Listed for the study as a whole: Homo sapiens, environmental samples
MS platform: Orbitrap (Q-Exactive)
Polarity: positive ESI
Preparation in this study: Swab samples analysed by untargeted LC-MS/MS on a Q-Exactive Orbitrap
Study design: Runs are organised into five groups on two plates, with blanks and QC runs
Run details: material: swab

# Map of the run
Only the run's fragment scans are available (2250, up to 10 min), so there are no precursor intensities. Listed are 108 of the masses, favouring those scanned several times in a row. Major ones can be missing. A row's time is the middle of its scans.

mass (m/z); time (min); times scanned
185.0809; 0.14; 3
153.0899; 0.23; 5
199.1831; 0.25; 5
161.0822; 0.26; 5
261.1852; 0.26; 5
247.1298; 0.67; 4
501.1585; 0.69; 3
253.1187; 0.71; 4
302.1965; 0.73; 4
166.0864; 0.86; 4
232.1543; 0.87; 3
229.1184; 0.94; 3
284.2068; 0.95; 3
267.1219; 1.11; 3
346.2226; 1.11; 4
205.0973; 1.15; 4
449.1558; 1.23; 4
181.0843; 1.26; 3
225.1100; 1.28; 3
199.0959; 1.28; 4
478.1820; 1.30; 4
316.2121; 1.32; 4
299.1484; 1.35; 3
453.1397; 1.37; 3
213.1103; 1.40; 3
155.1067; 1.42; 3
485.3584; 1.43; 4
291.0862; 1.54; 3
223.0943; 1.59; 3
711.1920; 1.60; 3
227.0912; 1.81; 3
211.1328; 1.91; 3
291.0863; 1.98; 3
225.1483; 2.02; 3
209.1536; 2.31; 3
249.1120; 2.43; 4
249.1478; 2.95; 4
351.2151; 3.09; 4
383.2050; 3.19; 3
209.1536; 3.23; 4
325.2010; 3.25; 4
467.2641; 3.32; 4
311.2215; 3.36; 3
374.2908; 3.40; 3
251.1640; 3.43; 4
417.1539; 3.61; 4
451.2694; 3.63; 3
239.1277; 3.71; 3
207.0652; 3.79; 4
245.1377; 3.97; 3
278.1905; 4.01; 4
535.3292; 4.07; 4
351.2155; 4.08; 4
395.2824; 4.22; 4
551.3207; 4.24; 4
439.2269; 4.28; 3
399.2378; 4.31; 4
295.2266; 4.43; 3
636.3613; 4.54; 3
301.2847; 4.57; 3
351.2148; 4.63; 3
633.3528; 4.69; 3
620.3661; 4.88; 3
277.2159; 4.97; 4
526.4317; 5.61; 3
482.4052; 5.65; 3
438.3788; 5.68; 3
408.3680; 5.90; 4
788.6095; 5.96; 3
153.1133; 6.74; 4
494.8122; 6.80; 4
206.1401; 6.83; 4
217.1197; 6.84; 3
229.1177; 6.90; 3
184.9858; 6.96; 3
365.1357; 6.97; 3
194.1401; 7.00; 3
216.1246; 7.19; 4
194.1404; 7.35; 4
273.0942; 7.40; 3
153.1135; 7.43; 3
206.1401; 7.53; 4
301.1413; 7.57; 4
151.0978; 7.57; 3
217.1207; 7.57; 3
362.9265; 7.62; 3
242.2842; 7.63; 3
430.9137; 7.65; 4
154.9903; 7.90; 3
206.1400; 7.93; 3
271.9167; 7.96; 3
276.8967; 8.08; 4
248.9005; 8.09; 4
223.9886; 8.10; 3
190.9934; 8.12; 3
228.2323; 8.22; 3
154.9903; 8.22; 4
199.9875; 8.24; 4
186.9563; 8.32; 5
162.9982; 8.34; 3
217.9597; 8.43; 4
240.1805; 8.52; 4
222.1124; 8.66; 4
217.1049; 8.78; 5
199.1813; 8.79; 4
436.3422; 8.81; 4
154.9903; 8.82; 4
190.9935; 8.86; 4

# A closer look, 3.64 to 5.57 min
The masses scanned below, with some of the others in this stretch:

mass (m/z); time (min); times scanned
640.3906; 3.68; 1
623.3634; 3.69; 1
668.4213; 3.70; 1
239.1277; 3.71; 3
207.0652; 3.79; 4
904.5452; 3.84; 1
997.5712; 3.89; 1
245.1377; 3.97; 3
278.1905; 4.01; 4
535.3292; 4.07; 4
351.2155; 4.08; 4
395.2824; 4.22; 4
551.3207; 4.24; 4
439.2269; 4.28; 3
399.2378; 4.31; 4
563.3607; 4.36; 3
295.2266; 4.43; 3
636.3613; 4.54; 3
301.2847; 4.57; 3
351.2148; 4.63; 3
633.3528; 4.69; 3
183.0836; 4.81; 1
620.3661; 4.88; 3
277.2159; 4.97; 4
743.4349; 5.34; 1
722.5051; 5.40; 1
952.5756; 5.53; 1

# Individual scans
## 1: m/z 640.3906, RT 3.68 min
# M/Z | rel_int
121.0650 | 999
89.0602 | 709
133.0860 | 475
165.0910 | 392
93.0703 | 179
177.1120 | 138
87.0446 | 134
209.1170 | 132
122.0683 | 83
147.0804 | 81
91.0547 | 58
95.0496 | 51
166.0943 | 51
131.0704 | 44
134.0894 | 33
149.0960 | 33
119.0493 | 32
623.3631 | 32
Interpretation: [M+NH4]+ of C30H54O13, probably OCCOCCOCCOCCOCCOCCOCCOCCOCCOCCOCCOCCOc1ccccc1. Confidence 0.75. Likely class: Phenol ethers.
Candidates for C30H54O13 [M+NH4]+, with the chance of each: OCCOCCOCCOCCOCCOCCOCCOCCOCCOCCOCCOCCOc1ccccc1 0.75; other 0.25
Annotated peaks: 87.0446 C4H7O2+; 89.0602 C4H9O2+ (piece *CCOCCO); 91.0547 C7H7+; 93.0703 C7H9+; 95.0496 C6H7O+ (piece *Oc1ccccc1); 121.0650 C8H9O+ (piece *CCOc1ccccc1); 131.0704 C6H11O3+; 133.0860 C6H13O3+ (piece *CCOCCOCCO); 147.0804 C10H11O+; 165.0910 C10H13O2+ (piece *CCOCCOc1ccccc1); 177.1120 C8H17O4+ (piece *CCOCCOCCOCCO); 209.1170 C12H17O3+ (piece *CCOCCOCCOc1ccccc1)

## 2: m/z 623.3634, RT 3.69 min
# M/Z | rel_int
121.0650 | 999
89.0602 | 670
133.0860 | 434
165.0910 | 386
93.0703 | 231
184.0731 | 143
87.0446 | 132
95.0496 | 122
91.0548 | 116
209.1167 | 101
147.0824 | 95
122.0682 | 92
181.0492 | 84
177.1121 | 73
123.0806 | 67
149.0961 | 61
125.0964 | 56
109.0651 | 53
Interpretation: Elutes with scan 1, and the two masses fit one molecule, C30H54O13, as [M+NH4]+ there and [M+H]+ here. Tentatively OCCOCCOCCOCCOCCOCCOCCOCCOCCOCCOCCOCCOc1ccccc1 (C30H54O13, [M+H]+). Confidence 0.69. Likely class: Phenol ethers.
Candidates for C30H54O13 [M+H]+, with the chance of each: OCCOCCOCCOCCOCCOCCOCCOCCOCCOCCOCCOCCOc1ccccc1 0.69; other 0.31
Annotated peaks: 87.0446 C4H7O2+; 89.0602 C4H9O2+; 91.0548 C7H7+; 93.0703 C7H9+; 95.0496 C6H7O+; 109.0651 C7H9O+; 121.0650 C8H9O+; 133.0860 C6H13O3+; 149.0961 C10H13O+; 165.0910 C10H13O2+; 177.1121 C8H17O4+; 181.0492 C9H9O4+; 209.1167 C12H17O3+

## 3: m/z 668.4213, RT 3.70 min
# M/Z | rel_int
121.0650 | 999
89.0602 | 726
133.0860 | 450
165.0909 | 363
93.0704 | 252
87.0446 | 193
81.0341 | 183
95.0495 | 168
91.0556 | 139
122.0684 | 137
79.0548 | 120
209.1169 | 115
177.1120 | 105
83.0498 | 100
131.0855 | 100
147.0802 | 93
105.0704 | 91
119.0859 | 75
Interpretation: Formula candidates: C32H62NO13+, score 0.65. If right, neutral C32H58O13, [M+NH4]+. Assuming C32H62NO13+: assigned product ions: 209.1169 C12H17O3+, 177.1120 C8H17O4+, 165.0909 C10H13O2+, 147.0802 C10H11O+, 133.0860 C6H13O3+, 131.0855 C10H11+, 121.0650 C8H9O+, 119.0859 C9H11+, 105.0704 C8H9+, 95.0495 C6H7O+, 93.0704 C7H9+, 89.0602 C4H9O2+, 87.0446 C4H7O2+, 83.0498 C5H7O+, 81.0341 C5H5O+, 79.0548 C6H7+. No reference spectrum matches.

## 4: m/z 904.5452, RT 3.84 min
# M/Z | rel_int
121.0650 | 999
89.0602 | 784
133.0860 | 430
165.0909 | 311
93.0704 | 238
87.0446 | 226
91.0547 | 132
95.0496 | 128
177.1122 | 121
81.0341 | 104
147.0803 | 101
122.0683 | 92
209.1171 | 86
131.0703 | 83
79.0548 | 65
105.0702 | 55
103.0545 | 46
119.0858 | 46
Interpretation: Tentatively OCCOCCOCCOCCOCCOCCOCCOCCOCCOCCOCCOCCOCCOCCOCCOCCOCCOCCOc1ccccc1 (C42H78O19, [M+NH4]+). Confidence 0.62.
Candidates for C42H78O19 [M+NH4]+, with the chance of each: OCCOCCOCCOCCOCCOCCOCCOCCOCCOCCOCCOCCOCCOCCOCCOCCOCCOCCOc1ccccc1 0.62; other 0.38
Annotated peaks: 79.0548 C6H7+; 81.0341 C5H5O+; 87.0446 C4H7O2+; 89.0602 C4H9O2+; 91.0547 C7H7+; 93.0704 C7H9+; 95.0496 C6H7O+; 103.0545 C8H7+; 105.0702 C8H9+; 119.0858 C9H11+; 121.0650 C8H9O+; 131.0703 C6H11O3+; 133.0860 C6H13O3+; 147.0803 C10H11O+; 165.0909 C10H13O2+; 177.1122 C8H17O4+; 209.1171 C12H17O3+

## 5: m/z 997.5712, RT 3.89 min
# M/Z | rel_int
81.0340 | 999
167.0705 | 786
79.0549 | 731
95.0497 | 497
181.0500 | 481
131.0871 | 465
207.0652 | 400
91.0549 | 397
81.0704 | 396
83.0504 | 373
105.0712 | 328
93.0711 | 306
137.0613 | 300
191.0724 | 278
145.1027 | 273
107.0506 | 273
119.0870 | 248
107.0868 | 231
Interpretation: Ion formula probably C52H85O18+. Confidence 0.83.
Candidates for C52H84O18 [M+H]+, with the chance of each: spirastrellolide C, COC1CC2CCC(C)C(O)C(O)C3OC4(CCC(C)C(CC(O)CC(O)C(O)C5CCCC(CC(=O)OC6CC7(OC6CC=CCC=CCC(O)C(=O)O)OC(CCC7C)(C1)O2)O5)O4)CCC3OC 0.21; other 0.79
Annotated peaks: 79.0549 C6H7+; 81.0340 C5H5O+; 81.0704 C6H9+; 91.0549 C7H7+; 95.0497 C6H7O+; 167.0705 C9H11O3+; 181.0500 C9H9O4+; 207.0652 C11H11O4+

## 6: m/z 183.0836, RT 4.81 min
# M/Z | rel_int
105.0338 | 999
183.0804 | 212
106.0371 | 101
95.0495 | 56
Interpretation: C10H15OS+; most likely C10H14OS as [M+H]+. No structure assigned. Confidence 0.72. Likely class: Benzene and substituted derivatives.
Candidates for C10H14OS [M+H]+, with the chance of each: CS(C)(C)C(=O)c1ccccc1 0.13; other 0.87
Annotated peaks: 95.0495 C6H7O+ (C4H8S lost); 105.0338 C7H5O+

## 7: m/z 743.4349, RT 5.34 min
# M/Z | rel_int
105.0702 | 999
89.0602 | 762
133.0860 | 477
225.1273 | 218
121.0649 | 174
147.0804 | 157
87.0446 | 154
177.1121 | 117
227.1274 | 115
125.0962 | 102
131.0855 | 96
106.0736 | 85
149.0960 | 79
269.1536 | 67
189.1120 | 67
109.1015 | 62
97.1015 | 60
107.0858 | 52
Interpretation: By mass alone: 133.0860 C6H13O3+, 131.0855 C10H11+, 121.0649 C8H9O+, 109.1015 C8H13+, 107.0858 C8H11+, 105.0702 C8H9+, 97.1015 C7H13+, 89.0602 C4H9O2+, 87.0446 C4H7O2+. Often a marker: 133.0860 (polyethylene glycol unit), 89.0602 (polyethylene glycol unit); isomers are possible. Formula candidates: C42H63O11+, score 0.48. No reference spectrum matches.

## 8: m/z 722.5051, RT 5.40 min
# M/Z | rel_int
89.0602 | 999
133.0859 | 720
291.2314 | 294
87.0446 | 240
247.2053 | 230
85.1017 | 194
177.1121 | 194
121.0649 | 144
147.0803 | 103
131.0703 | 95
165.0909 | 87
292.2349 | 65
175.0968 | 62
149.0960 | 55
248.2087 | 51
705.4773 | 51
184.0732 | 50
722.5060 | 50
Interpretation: Tentatively CCCCCCCCCc1ccc(OCCOCCOCCOCCOCCOCCOCCOCCOCCOCCOCCO)cc1 or a related isomer (C37H68O12, [M+NH4]+). Confidence 0.52. Likely class: Phenol ethers.
Candidates for C37H68O12 [M+NH4]+, with the chance of each: CCCCCCCCCc1ccc(OCCOCCOCCOCCOCCOCCOCCOCCOCCOCCOCCO)cc1 0.34; CCCCCCC(C)(C)c1ccc(OCCOCCOCCOCCOCCOCCOCCOCCOCCOCCOCCO)cc1 0.09; CCC(C)CCC(CC)c1ccc(OCCOCCOCCOCCOCCOCCOCCOCCOCCOCCOCCO)cc1 0.04; other 0.53
Annotated peaks: 85.1017 C6H13+; 87.0446 C4H7O2+; 89.0602 C4H9O2+; 121.0649 C8H9O+; 131.0703 C6H11O3+; 133.0859 C6H13O3+; 147.0803 C10H11O+; 149.0960 C10H13O+; 165.0909 C10H13O2+; 175.0968 C8H15O4+; 177.1121 C8H17O4+; 247.2053 C17H27O+; 291.2314 C19H31O2+; 705.4773 C37H69O12+ (NH3 lost); 722.5060 precursor

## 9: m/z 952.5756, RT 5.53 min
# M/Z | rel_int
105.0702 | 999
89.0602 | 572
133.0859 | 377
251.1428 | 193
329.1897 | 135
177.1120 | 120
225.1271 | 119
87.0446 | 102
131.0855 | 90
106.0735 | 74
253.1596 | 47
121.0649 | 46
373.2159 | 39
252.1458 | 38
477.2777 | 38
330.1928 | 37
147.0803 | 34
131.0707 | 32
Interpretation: By mass alone: 133.0859 C6H13O3+, 131.0855 C10H11+, 105.0702 C8H9+, 89.0602 C4H9O2+, 87.0446 C4H7O2+. Often a marker: 133.0859 (polyethylene glycol unit), 89.0602 (polyethylene glycol unit); isomers are possible. No confident formula. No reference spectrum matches.

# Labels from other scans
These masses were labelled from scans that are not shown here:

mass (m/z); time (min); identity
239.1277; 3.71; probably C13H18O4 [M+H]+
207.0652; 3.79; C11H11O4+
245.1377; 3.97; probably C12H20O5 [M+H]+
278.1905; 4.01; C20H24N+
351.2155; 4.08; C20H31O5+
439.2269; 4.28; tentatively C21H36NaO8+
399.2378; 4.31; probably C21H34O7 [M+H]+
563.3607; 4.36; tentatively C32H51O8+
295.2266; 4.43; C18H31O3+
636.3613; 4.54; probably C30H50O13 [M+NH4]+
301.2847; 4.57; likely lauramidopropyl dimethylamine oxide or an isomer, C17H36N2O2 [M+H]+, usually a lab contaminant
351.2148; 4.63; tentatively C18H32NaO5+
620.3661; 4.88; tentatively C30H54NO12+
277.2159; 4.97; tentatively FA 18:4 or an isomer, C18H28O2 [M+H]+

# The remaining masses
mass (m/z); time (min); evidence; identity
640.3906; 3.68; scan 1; likely OCCOCCOCCOCCOCCOCCOCCOCCOCCOCCOCCOCCOc1ccccc1, C30H54O13 [M+NH4]+, usually a lab contaminant
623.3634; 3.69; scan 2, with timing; probably [M+H]+ of the molecule that gives 640.3906 (C30H54O13), usually a lab contaminant
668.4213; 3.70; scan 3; no label
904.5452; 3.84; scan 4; tentatively OCCOCCOCCOCCOCCOCCOCCOCCOCCOCCOCCOCCOCCOCCOCCOCCOCCOCCOc1ccccc1, C42H78O19 [M+NH4]+, usually a lab contaminant
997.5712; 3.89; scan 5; tentatively C52H85O18+
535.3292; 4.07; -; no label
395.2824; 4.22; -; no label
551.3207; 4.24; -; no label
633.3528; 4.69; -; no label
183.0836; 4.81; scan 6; probably C10H14OS [M+H]+
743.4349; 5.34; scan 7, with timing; probably [M+K]+ of the molecule that gives 722.5051 (C37H68O12), usually a lab contaminant
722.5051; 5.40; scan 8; tentatively CCCCCCCCCc1ccc(OCCOCCOCCOCCOCCOCCOCCOCCOCCOCCOCCO)cc1 or an isomer, C37H68O12 [M+NH4]+, usually a lab contaminant
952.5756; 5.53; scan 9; no label

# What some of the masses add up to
- At 3.68 min, 2 masses probably come from one molecule, likely OCCOCCOCCOCCOCCOCCOCCOCCOCCOCCOCCOCCOc1ccccc1 (C30H54O13), usually a lab contaminant: 640.3906 [M+NH4]+ and 623.3634 [M+H]+.
- At 5.40 min, 2 masses probably come from one molecule, tentatively CCCCCCCCCc1ccc(OCCOCCOCCOCCOCCOCCOCCOCCOCCOCCOCCO)cc1 or an isomer (C37H68O12), usually a lab contaminant: 722.5051 [M+NH4]+ and 743.4349 [M+K]+.